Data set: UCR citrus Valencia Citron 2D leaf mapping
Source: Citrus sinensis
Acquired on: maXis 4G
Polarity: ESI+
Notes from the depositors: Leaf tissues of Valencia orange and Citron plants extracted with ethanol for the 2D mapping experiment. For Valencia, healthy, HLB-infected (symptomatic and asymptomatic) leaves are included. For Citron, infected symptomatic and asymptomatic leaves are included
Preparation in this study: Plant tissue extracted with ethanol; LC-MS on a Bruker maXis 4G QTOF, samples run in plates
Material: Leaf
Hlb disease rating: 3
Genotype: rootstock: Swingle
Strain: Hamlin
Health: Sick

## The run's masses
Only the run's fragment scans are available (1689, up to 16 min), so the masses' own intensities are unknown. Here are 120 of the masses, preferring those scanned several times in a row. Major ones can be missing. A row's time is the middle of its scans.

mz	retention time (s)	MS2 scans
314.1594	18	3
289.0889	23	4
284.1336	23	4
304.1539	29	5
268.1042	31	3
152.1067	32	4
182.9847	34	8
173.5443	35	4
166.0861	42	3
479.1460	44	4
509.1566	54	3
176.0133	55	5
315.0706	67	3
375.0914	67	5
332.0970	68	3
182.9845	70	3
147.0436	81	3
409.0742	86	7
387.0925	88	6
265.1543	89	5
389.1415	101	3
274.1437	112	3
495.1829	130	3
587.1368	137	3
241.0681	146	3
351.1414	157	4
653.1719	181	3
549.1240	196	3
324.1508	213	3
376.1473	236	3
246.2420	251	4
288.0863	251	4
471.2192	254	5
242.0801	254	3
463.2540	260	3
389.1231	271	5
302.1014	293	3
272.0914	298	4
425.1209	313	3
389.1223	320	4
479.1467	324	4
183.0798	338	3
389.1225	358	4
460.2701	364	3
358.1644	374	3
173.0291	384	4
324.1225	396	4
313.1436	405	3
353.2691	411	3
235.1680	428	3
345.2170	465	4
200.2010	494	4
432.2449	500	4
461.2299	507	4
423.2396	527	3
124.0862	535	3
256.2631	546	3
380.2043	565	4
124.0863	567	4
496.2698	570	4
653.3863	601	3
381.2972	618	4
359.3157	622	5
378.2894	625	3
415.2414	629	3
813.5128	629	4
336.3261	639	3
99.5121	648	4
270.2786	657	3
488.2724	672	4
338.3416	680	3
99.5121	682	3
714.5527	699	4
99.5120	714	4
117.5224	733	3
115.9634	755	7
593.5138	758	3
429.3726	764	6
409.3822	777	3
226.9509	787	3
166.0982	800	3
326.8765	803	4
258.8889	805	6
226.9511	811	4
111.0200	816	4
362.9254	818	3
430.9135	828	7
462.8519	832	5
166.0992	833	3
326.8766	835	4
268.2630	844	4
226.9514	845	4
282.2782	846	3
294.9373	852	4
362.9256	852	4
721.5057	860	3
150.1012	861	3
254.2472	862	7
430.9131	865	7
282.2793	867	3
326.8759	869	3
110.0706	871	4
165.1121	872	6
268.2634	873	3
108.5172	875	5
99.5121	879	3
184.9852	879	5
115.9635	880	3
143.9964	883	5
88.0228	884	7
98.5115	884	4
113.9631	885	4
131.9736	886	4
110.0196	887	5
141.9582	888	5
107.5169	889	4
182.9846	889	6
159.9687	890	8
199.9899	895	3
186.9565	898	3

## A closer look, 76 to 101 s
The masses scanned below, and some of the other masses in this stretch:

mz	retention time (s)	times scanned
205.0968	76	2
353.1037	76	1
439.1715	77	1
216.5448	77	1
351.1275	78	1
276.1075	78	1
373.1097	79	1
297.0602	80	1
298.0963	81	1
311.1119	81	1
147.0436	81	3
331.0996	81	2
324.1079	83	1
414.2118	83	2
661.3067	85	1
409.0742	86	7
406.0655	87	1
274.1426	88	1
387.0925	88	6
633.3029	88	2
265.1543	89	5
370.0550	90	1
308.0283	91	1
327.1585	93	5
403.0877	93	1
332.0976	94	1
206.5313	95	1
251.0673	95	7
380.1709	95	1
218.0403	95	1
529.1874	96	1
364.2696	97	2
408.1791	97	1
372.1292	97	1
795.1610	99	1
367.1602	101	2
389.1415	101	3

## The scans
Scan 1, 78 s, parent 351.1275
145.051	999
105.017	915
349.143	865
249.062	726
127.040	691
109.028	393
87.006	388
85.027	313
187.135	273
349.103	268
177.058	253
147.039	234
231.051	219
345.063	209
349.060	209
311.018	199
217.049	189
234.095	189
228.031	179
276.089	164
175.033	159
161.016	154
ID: Best ion formula, uncertain: C14H23O10+. A better scan would help confirm this. Much of the strong signal is not assigned to this ion.

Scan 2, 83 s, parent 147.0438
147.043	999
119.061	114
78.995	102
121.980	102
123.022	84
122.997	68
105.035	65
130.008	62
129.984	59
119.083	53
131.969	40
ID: Composition C9H7O2+; not identified further. A better scan would help confirm this.

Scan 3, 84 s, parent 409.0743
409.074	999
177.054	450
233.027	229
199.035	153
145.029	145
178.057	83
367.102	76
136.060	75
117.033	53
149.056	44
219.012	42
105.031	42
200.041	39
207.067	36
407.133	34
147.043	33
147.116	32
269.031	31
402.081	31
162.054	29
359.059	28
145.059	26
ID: [M+Na]+ of C16H18O11, probably O-Feruloylgalactaric acid, COc1cc(C=CC(=O)OC(C(=O)O)C(O)C(O)C(O)C(=O)O)ccc1O. Class: Organooxygen compounds.
Possible structures for C16H18O11 [M+Na]+ (probability):
O-Feruloylgalactaric acid, COc1cc(C=CC(=O)OC(C(=O)O)C(O)C(O)C(O)C(=O)O)ccc1O (79%)
something else (21%)
Annotated peaks:
105.031: C5H6NaO+
117.033: C8H5O+
145.029: C9H5O2+
147.043: C9H7O2+ coumaroyl acylium
147.116: C11H15+
149.056: C7H10NaO2+
177.054: C10H9O3+ feruloyl acylium
199.035: C10H8NaO3+
409.074: C16H18NaO11+ (precursor)

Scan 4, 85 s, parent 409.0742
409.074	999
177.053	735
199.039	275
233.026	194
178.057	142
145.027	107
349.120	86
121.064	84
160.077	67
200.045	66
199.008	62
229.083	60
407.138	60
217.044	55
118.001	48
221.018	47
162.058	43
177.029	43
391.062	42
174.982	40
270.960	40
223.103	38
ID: Best ion formula, uncertain: C16H18NaO11+.
Possible structures for C16H18O11 [M+Na]+ (probability):
O-Feruloylgalactaric acid, COc1cc(C=CC(=O)OC(C(=O)O)C(O)C(O)C(O)C(=O)O)ccc1O (15%)
something else (85%)
Annotated peaks:
121.064: C8H9O+
199.039: C12H7O3+
229.083: C12H14NaO3+
233.026: C6H10NaO8+
391.062: C16H16NaO10+ loss of H2O
409.074: C16H18NaO11+ (precursor)

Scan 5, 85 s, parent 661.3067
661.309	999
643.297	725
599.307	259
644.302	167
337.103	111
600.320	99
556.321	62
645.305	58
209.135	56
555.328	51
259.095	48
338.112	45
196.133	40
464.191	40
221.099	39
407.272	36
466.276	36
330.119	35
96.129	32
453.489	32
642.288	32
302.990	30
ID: Tentative formulas, best first: C36H45N4O6S+, score 0.08. Precursor loses H2O to 643.297.

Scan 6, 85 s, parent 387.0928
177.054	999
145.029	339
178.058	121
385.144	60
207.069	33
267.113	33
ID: Appears at about the same time as scan 3, and the two masses fit one molecule, C16H18O11, as [M+Na]+ there and [M+H]+ here. [M+H]+ of C16H18O11, probably O-Feruloylgalactaric acid, COc1cc(C=CC(=O)OC(C(=O)O)C(O)C(O)C(O)C(=O)O)ccc1O. Class: Organooxygen compounds. Another ion of the same compound would help confirm this.
Annotated peaks:
145.029: C9H5O2+
177.054: C10H9O3+ feruloyl acylium

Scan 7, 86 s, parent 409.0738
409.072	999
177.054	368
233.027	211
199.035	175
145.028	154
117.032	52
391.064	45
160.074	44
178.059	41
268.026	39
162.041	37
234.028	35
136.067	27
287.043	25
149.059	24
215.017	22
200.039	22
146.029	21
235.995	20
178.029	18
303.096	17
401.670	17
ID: [M+Na]+ of C16H18O11, probably O-Feruloylgalactaric acid, COc1cc(C=CC(=O)OC(C(=O)O)C(O)C(O)C(O)C(=O)O)ccc1O. Class: Organooxygen compounds.
Possible structures for C16H18O11 [M+Na]+ (probability):
O-Feruloylgalactaric acid, COc1cc(C=CC(=O)OC(C(=O)O)C(O)C(O)C(O)C(=O)O)ccc1O (81%)
something else (19%)
Annotated peaks:
145.028: C9H5O2+
149.059: C9H9O2+
177.054: C10H9O3+ feruloyl acylium
199.035: C10H8NaO3+
391.064: C16H16NaO10+ loss of H2O
409.072: C16H18NaO11+ (precursor)

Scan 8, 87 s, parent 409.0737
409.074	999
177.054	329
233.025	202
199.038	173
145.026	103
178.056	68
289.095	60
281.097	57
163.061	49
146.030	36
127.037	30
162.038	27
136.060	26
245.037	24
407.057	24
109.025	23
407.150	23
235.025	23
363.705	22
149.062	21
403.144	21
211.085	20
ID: Best ion formula, uncertain: C16H18NaO11+.
Possible structures for C16H18O11 [M+Na]+ (probability):
O-Feruloylgalactaric acid, COc1cc(C=CC(=O)OC(C(=O)O)C(O)C(O)C(O)C(=O)O)ccc1O (18%)
something else (82%)
Annotated peaks:
109.025: C4H6NaO2+
145.026: C7H6NaO2+
163.061: C6H11O5+
233.025: C6H10NaO8+
235.025: C11H7O6+
409.074: C16H18NaO11+ (precursor)

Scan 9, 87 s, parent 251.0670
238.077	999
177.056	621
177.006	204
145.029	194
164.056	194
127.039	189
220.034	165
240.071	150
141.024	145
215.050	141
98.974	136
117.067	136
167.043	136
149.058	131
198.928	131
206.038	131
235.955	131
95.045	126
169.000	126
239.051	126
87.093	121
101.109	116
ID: Not annotated.

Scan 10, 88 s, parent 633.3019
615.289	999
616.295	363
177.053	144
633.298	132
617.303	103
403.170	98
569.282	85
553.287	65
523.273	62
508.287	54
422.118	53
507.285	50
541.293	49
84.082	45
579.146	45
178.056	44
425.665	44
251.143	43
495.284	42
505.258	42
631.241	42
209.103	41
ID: Tentative formulas, best first: C32H45N2O11+, score 0.27. Precursor loses H2O to 615.289.

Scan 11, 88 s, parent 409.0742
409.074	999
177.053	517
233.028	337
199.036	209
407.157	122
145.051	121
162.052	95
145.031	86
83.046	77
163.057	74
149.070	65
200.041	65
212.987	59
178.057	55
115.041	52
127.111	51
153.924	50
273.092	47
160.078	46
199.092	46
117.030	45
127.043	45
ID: Best ion formula, uncertain: C16H18NaO11+.
Possible structures for C16H18O11 [M+Na]+ (probability):
O-Feruloylgalactaric acid, COc1cc(C=CC(=O)OC(C(=O)O)C(O)C(O)C(O)C(=O)O)ccc1O (20%)
something else (80%)
Annotated peaks:
83.046: C3H8NaO+
117.030: C6H6NaO+
127.111: C8H15O+
199.036: C10H8NaO3+
409.074: C16H18NaO11+ (precursor)

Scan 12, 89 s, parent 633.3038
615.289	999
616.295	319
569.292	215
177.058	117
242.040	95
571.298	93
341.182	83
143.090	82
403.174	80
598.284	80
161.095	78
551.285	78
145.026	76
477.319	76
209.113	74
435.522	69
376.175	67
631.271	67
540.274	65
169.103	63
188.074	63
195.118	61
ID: Tentative formulas, best first: C27H50N2NaO11S+, score 0.32. Precursor loses H2O to 615.289.

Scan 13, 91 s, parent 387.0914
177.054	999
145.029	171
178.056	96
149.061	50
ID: Elutes with scan 3, and together they fit one molecule, C16H18O11, as [M+Na]+ there and [M+H]+ here. [M+H]+ of C16H18O11; best candidate, uncertain: O-Feruloylgalactaric acid, COc1cc(C=CC(=O)OC(C(=O)O)C(O)C(O)C(O)C(=O)O)ccc1O.
Possible structures for C16H18O11 [M+H]+ (probability):
O-Feruloylgalactaric acid, COc1cc(C=CC(=O)OC(C(=O)O)C(O)C(O)C(O)C(=O)O)ccc1O (50%)
something else (50%)
Annotated peaks:
145.029: C9H5O2+
149.061: C9H9O2+
177.054: C10H9O3+

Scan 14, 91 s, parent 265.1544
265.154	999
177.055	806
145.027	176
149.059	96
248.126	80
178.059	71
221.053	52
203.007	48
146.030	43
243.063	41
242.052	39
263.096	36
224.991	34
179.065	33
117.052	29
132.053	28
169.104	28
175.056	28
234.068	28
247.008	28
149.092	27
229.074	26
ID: [M+H]+ of C14H20N2O3; probably Feruloylputrescine, COc1cc(C=CC(=O)NCCCCN)ccc1O or a near isomer. Class: Cinnamic acids and derivatives.
Possible structures for C14H20N2O3 [M+H]+ (probability):
Feruloylputrescine, COc1cc(C=CC(=O)NCCCCN)ccc1O (43%)
COc1ccc(C=CC(=O)NCCCCN)cc1O (9%)
something else (48%)
Annotated peaks:
145.027: C9H5O2+
149.059: C9H9O2+
177.055: C10H9O3+ loss of C4H12N2
248.126: C14H18NO3+ loss of NH3
265.154: C14H21N2O3+ (precursor)

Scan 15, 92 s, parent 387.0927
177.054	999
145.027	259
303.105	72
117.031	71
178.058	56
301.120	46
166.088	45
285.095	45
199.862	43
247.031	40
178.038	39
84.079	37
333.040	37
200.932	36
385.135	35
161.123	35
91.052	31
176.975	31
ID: Elutes with scan 3, and together they fit one molecule, C16H18O11, as [M+Na]+ there and [M+H]+ here. The ion is then C16H19O11+.
Annotated peaks:
145.027: C9H5O2+
177.054: C10H9O3+
285.095: C13H17O7+
303.105: C13H19O8+ loss of C3O3

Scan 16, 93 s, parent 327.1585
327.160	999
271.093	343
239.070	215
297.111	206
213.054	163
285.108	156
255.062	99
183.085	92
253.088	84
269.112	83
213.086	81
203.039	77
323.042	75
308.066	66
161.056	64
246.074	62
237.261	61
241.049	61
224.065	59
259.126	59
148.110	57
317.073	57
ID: Best ion formula, uncertain: C20H23O4+.

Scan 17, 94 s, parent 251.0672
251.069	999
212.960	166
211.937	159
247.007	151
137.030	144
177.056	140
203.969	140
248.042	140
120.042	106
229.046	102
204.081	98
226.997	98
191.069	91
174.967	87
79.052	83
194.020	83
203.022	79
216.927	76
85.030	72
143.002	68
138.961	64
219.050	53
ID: Composition C14H12NaO3+; not identified further. Another ion of the same compound would help confirm this.

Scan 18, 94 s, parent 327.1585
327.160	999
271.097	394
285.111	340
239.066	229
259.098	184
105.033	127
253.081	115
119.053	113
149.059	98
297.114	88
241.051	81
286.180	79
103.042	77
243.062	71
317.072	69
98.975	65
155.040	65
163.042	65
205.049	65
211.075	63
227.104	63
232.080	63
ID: Best ion formula, uncertain: C20H23O4+.

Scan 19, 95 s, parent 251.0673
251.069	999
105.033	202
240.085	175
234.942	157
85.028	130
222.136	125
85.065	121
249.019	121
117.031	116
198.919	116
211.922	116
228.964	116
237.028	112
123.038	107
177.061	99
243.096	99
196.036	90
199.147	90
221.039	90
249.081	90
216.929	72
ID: Composition C14H12NaO3+; not identified further. Another ion of the same compound would help confirm this.

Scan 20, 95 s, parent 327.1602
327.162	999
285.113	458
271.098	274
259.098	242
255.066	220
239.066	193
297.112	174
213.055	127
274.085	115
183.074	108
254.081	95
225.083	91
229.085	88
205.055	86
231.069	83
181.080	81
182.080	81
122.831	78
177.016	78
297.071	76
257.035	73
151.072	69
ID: Likely formula C20H22O4 ([M+H]+, ion C20H23O4+).

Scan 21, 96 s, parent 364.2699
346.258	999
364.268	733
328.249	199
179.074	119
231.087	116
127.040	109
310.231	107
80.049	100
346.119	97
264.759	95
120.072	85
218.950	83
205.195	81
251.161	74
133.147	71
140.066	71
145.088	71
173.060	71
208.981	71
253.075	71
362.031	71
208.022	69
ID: Likely formula C18H37NO6 ([M+H]+, ion C18H38NO6+). A better scan would help confirm this.
Possible structures for C18H37NO6 [M+H]+ (probability):
OCCCC(O)CCCCCCCCC(O)C1NC(CO)C(O)C1O (10%)
OCCCC(O)C(O)CCCCCCCCC1NC(CO)C(O)C1O (4%)
OCCCCC(O)CCCCCCCC(O)C1NC(CO)C(O)C1O (in silico) (4%)
something else (82%)
Annotated peaks:
80.049: C5H6N+
127.040: C6H7O3+
205.195: C15H25+
328.249: C18H34NO4+ loss of 2 H2O
346.258: C18H36NO5+ loss of H2O
364.268: C18H38NO6+ (precursor)

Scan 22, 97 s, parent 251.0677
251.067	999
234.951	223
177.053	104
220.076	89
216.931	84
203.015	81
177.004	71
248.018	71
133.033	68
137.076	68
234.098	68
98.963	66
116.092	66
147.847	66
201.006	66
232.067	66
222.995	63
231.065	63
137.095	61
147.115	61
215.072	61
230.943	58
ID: Composition C14H12NaO3+; not identified further. Another ion of the same compound would help confirm this.

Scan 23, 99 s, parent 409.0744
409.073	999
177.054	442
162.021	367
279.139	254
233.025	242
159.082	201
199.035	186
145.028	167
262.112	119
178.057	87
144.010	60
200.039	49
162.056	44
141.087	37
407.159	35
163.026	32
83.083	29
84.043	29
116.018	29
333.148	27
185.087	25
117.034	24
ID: [M+Na]+ of C16H18O11; best candidate, uncertain: O-Feruloylgalactaric acid, COc1cc(C=CC(=O)OC(C(=O)O)C(O)C(O)C(O)C(=O)O)ccc1O.

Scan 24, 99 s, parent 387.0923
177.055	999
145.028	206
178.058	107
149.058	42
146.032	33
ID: This mass peaks at the same time as that of scan 3, and the two masses fit one molecule, C16H18O11, as [M+Na]+ there and [M+H]+ here. [M+H]+ of C16H18O11; best candidate, uncertain: O-Feruloylgalactaric acid, COc1cc(C=CC(=O)OC(C(=O)O)C(O)C(O)C(O)C(=O)O)ccc1O.
Possible structures for C16H18O11 [M+H]+ (probability):
O-Feruloylgalactaric acid, COc1cc(C=CC(=O)OC(C(=O)O)C(O)C(O)C(O)C(=O)O)ccc1O (50%)
something else (50%)
Annotated peaks:
145.028: C9H5O2+
177.055: C10H9O3+

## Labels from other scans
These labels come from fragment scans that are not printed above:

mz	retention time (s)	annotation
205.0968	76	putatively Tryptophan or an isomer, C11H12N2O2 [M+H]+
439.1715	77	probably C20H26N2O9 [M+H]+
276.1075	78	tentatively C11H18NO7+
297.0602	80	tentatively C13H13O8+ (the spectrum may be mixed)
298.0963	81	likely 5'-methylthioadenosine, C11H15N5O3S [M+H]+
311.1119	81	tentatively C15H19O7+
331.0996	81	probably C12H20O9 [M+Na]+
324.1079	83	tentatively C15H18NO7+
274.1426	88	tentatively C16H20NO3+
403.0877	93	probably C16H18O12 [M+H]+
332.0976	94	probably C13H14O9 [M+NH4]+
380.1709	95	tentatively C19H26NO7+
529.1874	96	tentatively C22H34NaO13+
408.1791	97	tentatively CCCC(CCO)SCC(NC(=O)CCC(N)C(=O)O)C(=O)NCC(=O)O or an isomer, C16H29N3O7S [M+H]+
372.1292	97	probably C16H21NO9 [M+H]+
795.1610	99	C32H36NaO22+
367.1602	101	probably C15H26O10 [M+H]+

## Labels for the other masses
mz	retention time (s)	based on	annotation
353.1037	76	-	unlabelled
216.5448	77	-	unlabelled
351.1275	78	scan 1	tentatively C14H23O10+ (the spectrum may be mixed)
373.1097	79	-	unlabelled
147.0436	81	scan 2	probably C9H7O2+
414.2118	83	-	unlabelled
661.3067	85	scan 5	unlabelled
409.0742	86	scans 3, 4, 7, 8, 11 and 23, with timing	probably [M+Na]+ of the molecule that gives 387.0925 (likely O-Feruloylgalactaric acid)
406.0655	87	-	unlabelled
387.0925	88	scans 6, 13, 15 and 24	likely O-Feruloylgalactaric acid, C16H18O11 [M+H]+
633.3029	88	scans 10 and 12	unlabelled
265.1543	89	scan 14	likely Feruloylputrescine or an isomer, C14H20N2O3 [M+H]+
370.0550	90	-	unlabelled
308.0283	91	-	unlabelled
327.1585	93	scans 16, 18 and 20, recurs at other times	probably C20H22O4 [M+H]+ (perhaps background, or a peak's tail)
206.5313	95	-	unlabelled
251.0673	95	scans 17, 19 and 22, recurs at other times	probably C14H12NaO3+ (perhaps background, or a peak's tail)
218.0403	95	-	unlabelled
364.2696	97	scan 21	probably C18H37NO6 [M+H]+
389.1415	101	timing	probably [M+Na]+ of the molecule that gives 367.1602 (C15H26O10)

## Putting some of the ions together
- At 88 s, 2 masses probably come from one molecule, likely O-Feruloylgalactaric acid (C16H18O11): 387.0925 [M+H]+ and 409.0742 [M+Na]+.
- At 101 s, 2 masses probably come from one molecule, C15H26O10: 367.1602 [M+H]+ and 389.1415 [M+Na]+.